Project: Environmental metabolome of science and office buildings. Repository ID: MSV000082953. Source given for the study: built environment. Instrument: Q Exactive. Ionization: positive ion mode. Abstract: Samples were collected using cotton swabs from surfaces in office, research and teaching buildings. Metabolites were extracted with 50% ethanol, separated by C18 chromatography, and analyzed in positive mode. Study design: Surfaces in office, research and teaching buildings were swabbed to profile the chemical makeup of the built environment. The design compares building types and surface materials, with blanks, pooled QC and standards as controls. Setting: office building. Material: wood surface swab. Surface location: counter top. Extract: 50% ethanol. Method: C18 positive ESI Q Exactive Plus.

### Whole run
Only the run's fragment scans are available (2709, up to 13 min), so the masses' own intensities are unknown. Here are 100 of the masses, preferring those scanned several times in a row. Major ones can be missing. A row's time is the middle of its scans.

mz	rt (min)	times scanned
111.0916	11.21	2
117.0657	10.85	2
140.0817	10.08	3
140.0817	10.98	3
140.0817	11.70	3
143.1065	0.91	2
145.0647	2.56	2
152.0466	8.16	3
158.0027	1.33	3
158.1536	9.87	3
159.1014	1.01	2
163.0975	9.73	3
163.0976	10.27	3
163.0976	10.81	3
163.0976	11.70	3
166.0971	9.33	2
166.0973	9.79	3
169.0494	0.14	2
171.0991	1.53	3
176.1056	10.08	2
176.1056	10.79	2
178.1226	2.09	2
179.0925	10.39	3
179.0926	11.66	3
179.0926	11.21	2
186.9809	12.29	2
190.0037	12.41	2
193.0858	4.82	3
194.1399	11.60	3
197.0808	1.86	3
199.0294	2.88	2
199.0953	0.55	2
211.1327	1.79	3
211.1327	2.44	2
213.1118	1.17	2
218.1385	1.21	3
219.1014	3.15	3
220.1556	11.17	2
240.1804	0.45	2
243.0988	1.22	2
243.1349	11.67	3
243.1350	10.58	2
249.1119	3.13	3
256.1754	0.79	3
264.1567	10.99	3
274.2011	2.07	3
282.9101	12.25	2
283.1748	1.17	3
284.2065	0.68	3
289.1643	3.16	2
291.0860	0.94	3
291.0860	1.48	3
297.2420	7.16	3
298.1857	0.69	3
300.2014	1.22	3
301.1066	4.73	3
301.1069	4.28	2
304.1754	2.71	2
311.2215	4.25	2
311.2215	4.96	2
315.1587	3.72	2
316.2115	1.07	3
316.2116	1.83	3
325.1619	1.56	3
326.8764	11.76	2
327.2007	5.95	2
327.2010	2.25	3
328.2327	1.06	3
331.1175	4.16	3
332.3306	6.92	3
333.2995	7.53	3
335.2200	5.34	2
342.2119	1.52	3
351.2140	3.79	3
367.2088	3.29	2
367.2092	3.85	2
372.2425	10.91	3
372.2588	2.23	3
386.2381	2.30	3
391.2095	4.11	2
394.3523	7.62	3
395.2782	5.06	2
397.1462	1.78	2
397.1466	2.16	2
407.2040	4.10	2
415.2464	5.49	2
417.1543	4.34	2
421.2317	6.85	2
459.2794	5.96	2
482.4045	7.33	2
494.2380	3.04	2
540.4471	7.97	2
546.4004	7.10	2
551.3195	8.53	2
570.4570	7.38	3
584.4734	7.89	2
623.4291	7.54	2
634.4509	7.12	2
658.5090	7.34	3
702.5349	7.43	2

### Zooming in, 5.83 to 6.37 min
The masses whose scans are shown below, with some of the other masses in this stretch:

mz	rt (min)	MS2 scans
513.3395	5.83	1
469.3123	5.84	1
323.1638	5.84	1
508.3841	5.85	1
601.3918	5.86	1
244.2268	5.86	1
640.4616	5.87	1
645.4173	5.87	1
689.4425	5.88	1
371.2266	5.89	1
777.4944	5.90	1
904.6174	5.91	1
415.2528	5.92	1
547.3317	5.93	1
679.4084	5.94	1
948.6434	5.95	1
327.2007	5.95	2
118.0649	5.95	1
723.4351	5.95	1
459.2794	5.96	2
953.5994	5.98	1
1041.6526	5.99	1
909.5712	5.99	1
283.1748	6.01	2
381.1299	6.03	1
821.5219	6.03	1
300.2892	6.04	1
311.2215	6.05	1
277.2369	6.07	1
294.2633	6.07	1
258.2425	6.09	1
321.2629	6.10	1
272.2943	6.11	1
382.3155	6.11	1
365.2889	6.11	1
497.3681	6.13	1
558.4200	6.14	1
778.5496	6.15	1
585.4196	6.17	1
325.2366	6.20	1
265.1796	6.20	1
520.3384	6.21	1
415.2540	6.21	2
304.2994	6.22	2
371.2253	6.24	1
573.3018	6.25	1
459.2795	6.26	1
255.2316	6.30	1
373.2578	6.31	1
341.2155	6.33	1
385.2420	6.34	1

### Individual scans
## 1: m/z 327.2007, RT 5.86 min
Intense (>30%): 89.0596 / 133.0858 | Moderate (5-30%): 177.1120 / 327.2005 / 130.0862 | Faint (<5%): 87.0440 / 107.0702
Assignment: The ion is C14H31O8+. Class: Organooxygen compounds. Possibly formed in the source.
Fragment ions: 89.0596 C4H9O2+ | 133.0858 C6H13O3+ | 177.1120 C8H17O4+ | 327.2005 precursor

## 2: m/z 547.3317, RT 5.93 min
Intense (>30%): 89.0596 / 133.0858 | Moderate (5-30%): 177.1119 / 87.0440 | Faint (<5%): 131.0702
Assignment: Likely dodecaethylene glycol, OCCOCCOCCOCCOCCOCCOCCOCCOCCOCCOCCOCCO (C24H50O13, [M+H]+). Class: Organooxygen compounds.
Structure candidates for C24H50O13 [M+H]+, most likely first: 84% dodecaethylene glycol, OCCOCCOCCOCCOCCOCCOCCOCCOCCOCCOCCOCCO | 16% not listed
Fragment ions: 87.0440 C4H7O2+ | 89.0596 C4H9O2+ from *CCOCCO | 133.0858 C6H13O3+ from *CCOCCOCCO | 177.1119 C8H17O4+ from *CCOCCOCCOCCO

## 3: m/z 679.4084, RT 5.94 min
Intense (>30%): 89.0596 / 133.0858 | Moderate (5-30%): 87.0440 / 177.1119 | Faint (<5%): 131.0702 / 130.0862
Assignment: Likely HO-PEG15-OH, OCCOCCOCCOCCOCCOCCOCCOCCOCCOCCOCCOCCOCCOCCOCCO (C30H62O16, [M+H]+). Class: Organooxygen compounds.
Structure candidates for C30H62O16 [M+H]+, most likely first: 86% HO-PEG15-OH, OCCOCCOCCOCCOCCOCCOCCOCCOCCOCCOCCOCCOCCOCCOCCO | 14% not listed
Fragment ions: 87.0440 C4H7O2+ | 89.0596 C4H9O2+ from *CCOCCO | 131.0702 C6H11O3+ | 133.0858 C6H13O3+ from *CCOCCOCCO | 177.1119 C8H17O4+ from *CCOCCOCCOCCO

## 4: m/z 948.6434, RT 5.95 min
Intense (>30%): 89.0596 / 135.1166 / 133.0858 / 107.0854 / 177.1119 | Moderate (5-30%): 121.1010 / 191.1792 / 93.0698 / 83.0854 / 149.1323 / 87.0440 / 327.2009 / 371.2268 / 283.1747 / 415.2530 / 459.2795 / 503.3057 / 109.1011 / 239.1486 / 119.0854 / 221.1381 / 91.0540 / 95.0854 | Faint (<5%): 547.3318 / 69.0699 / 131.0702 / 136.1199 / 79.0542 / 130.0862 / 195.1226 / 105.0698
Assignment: Small ions: 149.1323 C11H17+, 135.1166 C10H15+, 133.0858 C6H13O3+, 121.1010 C9H13+, 119.0854 C9H11+, 109.1011 C8H13+, 107.0854 C8H11+, 95.0854 C7H11+, 93.0698 C7H9+, 91.0540 C7H7+, 89.0596 C4H9O2+, 87.0440 C4H7O2+, 83.0854 C6H11+. Possible markers: 133.0858 (polyethylene glycol unit), 89.0596 (polyethylene glycol unit). No confident formula. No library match.

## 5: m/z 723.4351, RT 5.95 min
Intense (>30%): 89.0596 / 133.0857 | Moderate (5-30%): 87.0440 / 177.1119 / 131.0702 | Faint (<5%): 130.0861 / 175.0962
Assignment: Best structure, with high confidence: HO-PEG16-OH, OCCOCCOCCOCCOCCOCCOCCOCCOCCOCCOCCOCCOCCOCCOCCOCCO (C32H66O17, [M+H]+). Class: Organooxygen compounds.
Structure candidates for C32H66O17 [M+H]+, most likely first: 95% HO-PEG16-OH, OCCOCCOCCOCCOCCOCCOCCOCCOCCOCCOCCOCCOCCOCCOCCOCCO | 5% not listed
Fragment ions: 87.0440 C4H7O2+ | 89.0596 C4H9O2+ from *CCOCCO | 131.0702 C6H11O3+ | 133.0857 C6H13O3+ from *CCOCCOCCO | 177.1119 C8H17O4+ from *CCOCCOCCOCCO

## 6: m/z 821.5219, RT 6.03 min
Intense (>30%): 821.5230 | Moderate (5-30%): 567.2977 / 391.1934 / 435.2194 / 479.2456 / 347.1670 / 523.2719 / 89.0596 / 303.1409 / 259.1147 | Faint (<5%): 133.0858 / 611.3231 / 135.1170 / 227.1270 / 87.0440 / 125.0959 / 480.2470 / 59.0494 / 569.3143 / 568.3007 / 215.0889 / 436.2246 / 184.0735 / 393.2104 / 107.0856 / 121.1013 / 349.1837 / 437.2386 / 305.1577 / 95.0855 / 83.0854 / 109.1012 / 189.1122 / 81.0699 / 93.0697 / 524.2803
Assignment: Small ions: 135.1170 C10H15+, 133.0858 C6H13O3+, 125.0959 C8H13O+, 121.1013 C9H13+, 109.1012 C8H13+, 107.0856 C8H11+, 95.0855 C7H11+, 93.0697 C7H9+, 89.0596 C4H9O2+, 87.0440 C4H7O2+, 83.0854 C6H11+, 81.0699 C6H9+, 59.0494 C3H7O+. Possible markers: 133.0858 (polyethylene glycol unit), 89.0596 (polyethylene glycol unit). No confident formula. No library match.

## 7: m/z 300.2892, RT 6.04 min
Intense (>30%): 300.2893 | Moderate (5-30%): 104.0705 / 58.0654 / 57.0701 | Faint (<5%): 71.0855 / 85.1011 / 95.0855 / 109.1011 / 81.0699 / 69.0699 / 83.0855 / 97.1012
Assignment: The ion is C18H38NO2+.
Structure candidates, most likely first: 6% laurcetium, CCCCCCCCCCCC[N+](C)(C)CC(=O)OCC as [M]+ | 4% carboxymethyl-dimethyl-tetradecylazanium, CCCCCCCCCCCCCC[N+](C)(C)CC(=O)O as [M+H]+ | 90% not listed
Fragment ions: 57.0701 C4H9+ | 58.0654 C3H8N+ | 71.0855 C5H11+ | 85.1011 C6H13+ | 95.0855 C7H11+ | 104.0705 C4H10NO2+ | 300.2893 precursor

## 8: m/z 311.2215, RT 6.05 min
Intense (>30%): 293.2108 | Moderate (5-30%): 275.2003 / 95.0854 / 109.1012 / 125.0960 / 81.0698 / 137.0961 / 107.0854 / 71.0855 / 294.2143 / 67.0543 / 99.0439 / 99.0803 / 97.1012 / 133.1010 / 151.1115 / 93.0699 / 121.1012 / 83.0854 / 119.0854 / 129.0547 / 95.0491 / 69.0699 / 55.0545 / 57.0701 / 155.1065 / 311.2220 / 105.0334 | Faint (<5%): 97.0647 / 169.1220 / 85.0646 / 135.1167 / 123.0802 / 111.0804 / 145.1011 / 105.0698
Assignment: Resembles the [M+H-H2O]+ spectrum of 8-hydroxy-8-(3-octyloxiran-2-yl)octanoic acid (CCCCCCCCC1OC1C(O)CCCCCCC(=O)O, m/z 297.2424); the precursor differs by +O -H2. (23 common, 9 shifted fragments) Ion formula C18H31O4+. The scaffold is a hypothesis.
Fragment ions: 55.0545 C4H7+ | 57.0701 C4H9+ | 67.0543 C5H7+ | 69.0699 C5H9+ | 71.0855 C5H11+ | 81.0698 C6H9+ | 83.0854 C6H11+ | 85.0646 C5H9O+ | 93.0699 C7H9+ | 95.0491 C6H7O+ | 95.0854 C7H11+ | 97.0647 C6H9O+ | 97.1012 C7H13+ | 99.0439 C5H7O2+ | 99.0803 C6H11O+ | 105.0698 C8H9+ | 107.0854 C8H11+ | 109.1012 C8H13+ | 111.0804 C7H11O+ | 119.0854 C9H11+ | 121.1012 C9H13+ | 123.0802 C8H11O+ | 125.0960 C8H13O+ | 135.1167 C10H15+ | 137.0961 C9H13O+ | 151.1115 C10H15O+ | 155.1065 C9H15O2+ | 169.1220 C10H17O2+ | 275.2003 C18H27O2+ (loss of 2 H2O) | 293.2108 C18H29O3+ (loss of H2O) | 311.2220 precursor

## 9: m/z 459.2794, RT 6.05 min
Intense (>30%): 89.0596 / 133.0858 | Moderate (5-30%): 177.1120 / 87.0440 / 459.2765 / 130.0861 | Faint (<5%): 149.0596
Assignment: Best structure, with high confidence: decaethylene glycol, OCCOCCOCCOCCOCCOCCOCCOCCOCCOCCO (C20H42O11, [M+H]+). Class: Organooxygen compounds.
Structure candidates for C20H42O11 [M+H]+, most likely first: 90% decaethylene glycol, OCCOCCOCCOCCOCCOCCOCCOCCOCCOCCO | 10% not listed
Fragment ions: 87.0440 C4H7O2+ | 89.0596 C4H9O2+ from *CCOCCO | 133.0858 C6H13O3+ from *CCOCCOCCO | 177.1120 C8H17O4+ from *CCOCCOCCOCCO | 459.2765 precursor

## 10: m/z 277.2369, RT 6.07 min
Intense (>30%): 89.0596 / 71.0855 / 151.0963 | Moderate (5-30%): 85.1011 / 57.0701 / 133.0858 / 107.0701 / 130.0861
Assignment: The ion is C15H33O4+. Class: Organooxygen compounds.
Fragment ions: 57.0701 C4H9+ | 71.0855 C5H11+ | 85.1011 C6H13+ | 107.0701 C4H11O3+ | 151.0963 C6H15O4+

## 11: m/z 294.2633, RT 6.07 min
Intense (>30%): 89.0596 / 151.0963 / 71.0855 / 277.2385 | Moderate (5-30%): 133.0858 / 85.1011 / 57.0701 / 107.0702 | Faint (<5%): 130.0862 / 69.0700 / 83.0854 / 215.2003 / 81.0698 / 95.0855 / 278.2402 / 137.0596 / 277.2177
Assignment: Ion C15H36NO4+, likely [M+NH4]+ of C15H32O4; structure open. Class: Organooxygen compounds.
Structure candidates for C15H32O4 [M+NH4]+, most likely first: 49% 2-[2-(2-nonoxyethoxy)ethoxy]ethanol, CCCCCCCCCOCCOCCOCCO | 4% 2-[2-[2-(7-methyloctoxy)ethoxy]ethoxy]ethanol, CC(C)CCCCCCOCCOCCOCCO | 4% 2-[2-[2-(6-methyloctoxy)ethoxy]ethoxy]ethanol, CCC(C)CCCCCOCCOCCOCCO | 43% not listed
Fragment ions: 57.0701 C4H9+ | 71.0855 C5H11+ | 85.1011 C6H13+ | 107.0702 C4H11O3+ | 151.0963 C6H15O4+

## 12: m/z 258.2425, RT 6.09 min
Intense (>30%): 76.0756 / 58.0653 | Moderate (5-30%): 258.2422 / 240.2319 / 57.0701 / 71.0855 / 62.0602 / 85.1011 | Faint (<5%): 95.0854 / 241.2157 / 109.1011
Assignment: Ion C15H32NO2+, likely [M+H]+ of C15H31NO2; structure open. Class: Fatty Acyls.
Fragment ions: 57.0701 C4H9+ | 58.0653 C3H8N+ | 62.0602 C2H8NO+ | 71.0855 C5H11+ | 76.0756 C3H10NO+ | 85.1011 C6H13+ | 95.0854 C7H11+ | 240.2319 C15H30NO+ (loss of H2O) | 258.2422 precursor

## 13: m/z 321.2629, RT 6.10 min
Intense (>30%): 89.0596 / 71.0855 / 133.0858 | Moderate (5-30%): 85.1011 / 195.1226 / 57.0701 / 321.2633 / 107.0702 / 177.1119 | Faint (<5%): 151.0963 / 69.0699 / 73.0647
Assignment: Level 3: related to the [M+H]+ ion of 3,6,9,12-Tetraoxatetracosan-1-ol, CCCCCCCCCCCCOCCOCCOCCOCCO, with -C3H6 (-42.0470 Da). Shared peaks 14, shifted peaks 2. That gives C17H36O5 ([M+H]+). Most simply C3H6 fewer (shorter chain), position undetermined. The link is tentative.
Fragment ions: 57.0701 C4H9+ | 69.0699 C5H9+ | 71.0855 C5H11+ | 73.0647 C4H9O+ | 85.1011 C6H13+ | 107.0702 C4H11O3+ | 151.0963 C6H15O4+ | 195.1226 C8H19O5+ | 321.2633 precursor

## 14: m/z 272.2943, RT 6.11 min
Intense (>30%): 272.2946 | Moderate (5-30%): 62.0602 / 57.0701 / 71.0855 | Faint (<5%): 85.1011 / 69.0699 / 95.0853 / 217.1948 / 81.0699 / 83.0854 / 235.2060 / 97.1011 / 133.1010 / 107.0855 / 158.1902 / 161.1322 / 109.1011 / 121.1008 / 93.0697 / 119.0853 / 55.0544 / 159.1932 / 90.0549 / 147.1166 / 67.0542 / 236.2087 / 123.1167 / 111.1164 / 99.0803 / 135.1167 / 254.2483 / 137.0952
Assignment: Ion C17H38NO+, likely [M+H]+ of C17H37NO; structure open.
Fragment ions: 55.0544 C4H7+ | 57.0701 C4H9+ | 62.0602 C2H8NO+ | 67.0542 C5H7+ | 69.0699 C5H9+ | 71.0855 C5H11+ | 81.0699 C6H9+ | 83.0854 C6H11+ | 85.1011 C6H13+ | 95.0853 C7H11+ | 97.1011 C7H13+ | 99.0803 C6H11O+ | 109.1011 C8H13+ | 111.1164 C8H15+ | 123.1167 C9H15+ | 158.1902 C10H24N+ | 272.2946 precursor

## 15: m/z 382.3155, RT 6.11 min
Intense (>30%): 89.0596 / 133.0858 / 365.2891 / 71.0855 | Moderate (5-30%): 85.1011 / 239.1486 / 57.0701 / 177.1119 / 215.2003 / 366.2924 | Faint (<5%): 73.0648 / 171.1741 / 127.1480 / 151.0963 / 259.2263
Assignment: Tentatively 3,6,9,12,15-Pentaoxatetracosan-1-ol, CCCCCCCCCOCCOCCOCCOCCOCCO or a related isomer (C19H40O6, [M+NH4]+). Class: Organooxygen compounds.
Structure candidates for C19H40O6 [M+NH4]+, most likely first: 37% 3,6,9,12,15-Pentaoxatetracosan-1-ol, CCCCCCCCCOCCOCCOCCOCCOCCO | 7% CCC(C)CCCCCOCCOCCOCCOCCOCCO | 7% CCCCCCC(C)COCCOCCOCCOCCOCCO | 5% CCCC(C)CCCCOCCOCCOCCOCCOCCO | 5% CCCCCC(C)CCOCCOCCOCCOCCOCCO | 39% not listed
Fragment ions: 57.0701 C4H9+ | 71.0855 C5H11+ | 73.0648 C4H9O+ | 85.1011 C6H13+ | 89.0596 C4H9O2+ | 133.0858 C6H13O3+ | 177.1119 C8H17O4+ | 239.1486 C10H23O6+ | 365.2891 C19H41O6+ (loss of NH3)

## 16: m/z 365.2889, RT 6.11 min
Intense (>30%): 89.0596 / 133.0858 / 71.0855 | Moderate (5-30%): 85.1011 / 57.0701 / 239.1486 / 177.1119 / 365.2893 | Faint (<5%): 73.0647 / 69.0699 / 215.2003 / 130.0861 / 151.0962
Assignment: Appears at about the same time as scan 15, and together they fit one molecule, C19H40O6, as [M+NH4]+ there and [M+H]+ here. The ion is then C19H41O6+.
Fragment ions: 57.0701 C4H9+ | 69.0699 C5H9+ | 71.0855 C5H11+ | 73.0647 C4H9O+ | 85.1011 C6H13+ | 89.0596 C4H9O2+ | 133.0858 C6H13O3+ | 151.0962 C6H15O4+ | 177.1119 C8H17O4+ | 239.1486 C10H23O6+ | 365.2893 precursor

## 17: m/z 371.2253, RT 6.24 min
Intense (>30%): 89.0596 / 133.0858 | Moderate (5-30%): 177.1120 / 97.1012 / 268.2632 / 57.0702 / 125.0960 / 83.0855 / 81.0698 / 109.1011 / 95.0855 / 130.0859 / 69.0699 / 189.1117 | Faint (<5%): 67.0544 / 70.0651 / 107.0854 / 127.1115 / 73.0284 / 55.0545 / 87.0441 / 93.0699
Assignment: Small ions: 133.0858 C6H13O3+, 130.0859 C6H12NO2+, 125.0960 C8H13O+, 109.1011 C8H13+, 97.1012 C7H13+, 95.0855 C7H11+, 89.0596 C4H9O2+, 83.0855 C6H11+, 81.0698 C6H9+, 69.0699 C5H9+, 57.0702 C4H9+. Possible markers: 133.0858 (polyethylene glycol unit), 89.0596 (polyethylene glycol unit). Ranked ion formulas (unconfirmed): C20H35O4S+ 0.12. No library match.

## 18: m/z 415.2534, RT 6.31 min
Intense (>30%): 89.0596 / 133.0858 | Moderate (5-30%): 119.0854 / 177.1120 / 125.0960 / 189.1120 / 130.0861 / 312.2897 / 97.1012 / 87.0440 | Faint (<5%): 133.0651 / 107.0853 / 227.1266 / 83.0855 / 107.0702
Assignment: Likely Nonaethylene glycol, OCCOCCOCCOCCOCCOCCOCCOCCOCCO (C18H38O10, [M+H]+). Class: Organooxygen compounds.
Structure candidates for C18H38O10 [M+H]+, most likely first: 85% Nonaethylene glycol, OCCOCCOCCOCCOCCOCCOCCOCCOCCO | 15% not listed
Fragment ions: 87.0440 C4H7O2+ | 89.0596 C4H9O2+ from *CCOCCO | 97.1012 C7H13+ | 119.0854 C9H11+ | 125.0960 C8H13O+ | 133.0651 C9H9O+ | 133.0858 C6H13O3+ from *CCOCCOCCO | 177.1120 C8H17O4+ from *CCOCCOCCOCCO | 189.1120 C9H17O4+

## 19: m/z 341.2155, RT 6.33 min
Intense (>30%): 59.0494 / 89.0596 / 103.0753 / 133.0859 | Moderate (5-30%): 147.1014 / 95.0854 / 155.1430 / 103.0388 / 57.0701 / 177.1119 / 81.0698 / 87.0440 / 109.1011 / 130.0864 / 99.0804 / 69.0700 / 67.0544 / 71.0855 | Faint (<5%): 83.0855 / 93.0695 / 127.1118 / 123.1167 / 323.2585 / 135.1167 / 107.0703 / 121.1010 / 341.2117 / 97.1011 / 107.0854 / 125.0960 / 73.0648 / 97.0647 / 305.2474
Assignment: [M+H]+ of C15H32O8; best candidate, uncertain: COCCOCCOCCOCCOCCOCCOCCO. Class: Organooxygen compounds.
Structure candidates for C15H32O8 [M+H]+, most likely first: 61% COCCOCCOCCOCCOCCOCCOCCO | 39% not listed
Fragment ions: 57.0701 C4H9+ | 59.0494 C3H7O+ | 67.0544 C5H7+ | 69.0700 C5H9+ | 71.0855 C5H11+ | 81.0698 C6H9+ | 83.0855 C6H11+ | 87.0440 C4H7O2+ | 89.0596 C4H9O2+ | 93.0695 C7H9+ | 95.0854 C7H11+ | 99.0804 C6H11O+ | 103.0388 C4H7O3+ | 103.0753 C5H11O2+ | 109.1011 C8H13+ | 123.1167 C9H15+ | 127.1118 C8H15O+ | 133.0859 C6H13O3+ | 135.1167 C10H15+ | 147.1014 C7H15O3+ | 155.1430 C10H19O+ | 177.1119 C8H17O4+

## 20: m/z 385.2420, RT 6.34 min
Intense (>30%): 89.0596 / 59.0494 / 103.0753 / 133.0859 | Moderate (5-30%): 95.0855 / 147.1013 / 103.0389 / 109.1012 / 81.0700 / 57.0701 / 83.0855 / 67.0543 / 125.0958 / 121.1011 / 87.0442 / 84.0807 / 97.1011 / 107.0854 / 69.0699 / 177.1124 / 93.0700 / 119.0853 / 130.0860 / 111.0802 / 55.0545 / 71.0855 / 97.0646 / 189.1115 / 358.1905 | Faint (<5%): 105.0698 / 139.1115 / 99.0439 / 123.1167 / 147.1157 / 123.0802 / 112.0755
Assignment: Small ions: 147.1013 C7H15O3+, 133.0859 C6H13O3+, 130.0860 C6H12NO2+, 125.0958 C8H13O+, 121.1011 C9H13+, 119.0853 C9H11+, 111.0802 C7H11O+, 109.1012 C8H13+, 107.0854 C8H11+, 103.0753 C5H11O2+, 103.0389 C4H7O3+, 97.1011 C7H13+, 97.0646 C6H9O+, 95.0855 C7H11+, 93.0700 C7H9+, 89.0596 C4H9O2+, 87.0442 C4H7O2+, 84.0807 C5H10N+, 83.0855 C6H11+, 81.0700 C6H9+, 71.0855 C5H11+, 69.0699 C5H9+, 67.0543 C5H7+, 59.0494 C3H7O+, 57.0701 C4H9+, 55.0545 C4H7+. Possible markers: 133.0859 (polyethylene glycol unit), 89.0596 (polyethylene glycol unit). Ranked ion formulas (unconfirmed): C17H37O9+ 0.16. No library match.

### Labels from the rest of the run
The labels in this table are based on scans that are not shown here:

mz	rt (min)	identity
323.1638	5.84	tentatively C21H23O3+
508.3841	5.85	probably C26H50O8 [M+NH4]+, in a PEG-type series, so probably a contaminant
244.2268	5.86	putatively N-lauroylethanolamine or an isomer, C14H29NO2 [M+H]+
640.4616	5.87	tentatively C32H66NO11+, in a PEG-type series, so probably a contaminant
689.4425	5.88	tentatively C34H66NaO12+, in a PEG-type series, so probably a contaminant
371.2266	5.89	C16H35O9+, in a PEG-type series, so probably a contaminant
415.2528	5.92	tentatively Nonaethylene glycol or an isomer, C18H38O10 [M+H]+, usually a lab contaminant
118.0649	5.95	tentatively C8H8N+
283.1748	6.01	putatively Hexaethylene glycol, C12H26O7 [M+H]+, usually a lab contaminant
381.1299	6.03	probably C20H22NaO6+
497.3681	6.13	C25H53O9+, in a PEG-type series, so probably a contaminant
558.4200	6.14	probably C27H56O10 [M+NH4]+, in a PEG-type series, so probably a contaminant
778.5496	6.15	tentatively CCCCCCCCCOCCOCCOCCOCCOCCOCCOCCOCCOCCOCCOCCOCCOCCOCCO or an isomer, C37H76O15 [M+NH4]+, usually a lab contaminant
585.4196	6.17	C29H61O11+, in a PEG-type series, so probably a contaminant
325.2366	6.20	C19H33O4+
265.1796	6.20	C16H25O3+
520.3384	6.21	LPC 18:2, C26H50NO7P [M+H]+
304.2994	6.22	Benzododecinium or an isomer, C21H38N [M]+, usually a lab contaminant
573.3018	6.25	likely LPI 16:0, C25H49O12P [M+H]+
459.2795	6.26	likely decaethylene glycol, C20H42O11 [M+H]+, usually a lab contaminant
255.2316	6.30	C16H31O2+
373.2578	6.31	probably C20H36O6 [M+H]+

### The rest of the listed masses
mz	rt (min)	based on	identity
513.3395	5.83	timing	probably [M+Na]+ of the molecule that gives 508.3841 (C26H50O8), in a PEG-type series, so probably a contaminant
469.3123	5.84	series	likely an ethoxylated polymer, one of a series 44.026 Da apart in neutral mass
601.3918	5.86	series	likely an ethoxylated polymer, one of a series 44.026 Da apart in neutral mass
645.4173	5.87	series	likely an ethoxylated polymer, one of a series 44.026 Da apart in neutral mass
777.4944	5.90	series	likely an ethoxylated polymer, one of a series 44.026 Da apart in neutral mass
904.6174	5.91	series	likely an ethoxylated polymer, one of a series 44.026 Da apart in neutral mass
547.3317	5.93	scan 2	likely dodecaethylene glycol, C24H50O13 [M+H]+, usually a lab contaminant
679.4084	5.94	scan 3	likely HO-PEG15-OH, C30H62O16 [M+H]+, usually a lab contaminant
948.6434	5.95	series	likely an ethoxylated polymer, one of a series 44.026 Da apart in neutral mass
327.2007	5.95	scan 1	C14H31O8+, in a PEG-type series, so probably a contaminant
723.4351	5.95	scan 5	HO-PEG16-OH, C32H66O17 [M+H]+, usually a lab contaminant
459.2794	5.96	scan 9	decaethylene glycol, C20H42O11 [M+H]+, usually a lab contaminant
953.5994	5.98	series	likely an ethoxylated polymer, one of a series 44.026 Da apart in neutral mass
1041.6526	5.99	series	likely an ethoxylated polymer, one of a series 44.026 Da apart in neutral mass
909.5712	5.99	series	likely an ethoxylated polymer, one of a series 44.026 Da apart in neutral mass
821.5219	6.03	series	likely an ethoxylated polymer, one of a series 44.026 Da apart in neutral mass
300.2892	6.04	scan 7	C18H38NO2+
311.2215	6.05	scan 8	C18H31O4+
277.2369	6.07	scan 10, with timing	probably [M+H]+ of the molecule that gives 294.2633 (C15H32O4)
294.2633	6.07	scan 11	probably C15H32O4 [M+NH4]+
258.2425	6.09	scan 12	probably C15H31NO2 [M+H]+
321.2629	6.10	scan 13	probably C17H36O5 [M+H]+, in a PEG-type series, so probably a contaminant
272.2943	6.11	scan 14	probably C17H37NO [M+H]+
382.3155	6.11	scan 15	tentatively 3,6,9,12,15-Pentaoxatetracosan-1-ol or an isomer, C19H40O6 [M+NH4]+, usually a lab contaminant
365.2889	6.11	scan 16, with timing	probably [M+H]+ of the molecule that gives 382.3155 (tentatively 3,6,9,12,15-Pentaoxatetracosan-1-ol or an isomer), usually a lab contaminant
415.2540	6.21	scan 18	likely Nonaethylene glycol, C18H38O10 [M+H]+, usually a lab contaminant
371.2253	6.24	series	likely an ethoxylated polymer, one of a series 44.026 Da apart in neutral mass
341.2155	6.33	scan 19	tentatively COCCOCCOCCOCCOCCOCCOCCO, C15H32O8 [M+H]+, usually a lab contaminant
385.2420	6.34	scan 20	not assigned

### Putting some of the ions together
- At 5.85 min, 2 masses probably come from one molecule, C26H50O8, in a PEG-type series, so probably a contaminant: 508.3841 [M+NH4]+ and 513.3395 [M+Na]+.
- At 6.07 min, 2 masses probably come from one molecule, C15H32O4: 294.2633 [M+NH4]+ and 277.2369 [M+H]+.
- At 6.11 min, 2 masses probably come from one molecule, tentatively 3,6,9,12,15-Pentaoxatetracosan-1-ol or an isomer (C19H40O6), usually a lab contaminant: 382.3155 [M+NH4]+ and 365.2889 [M+H]+.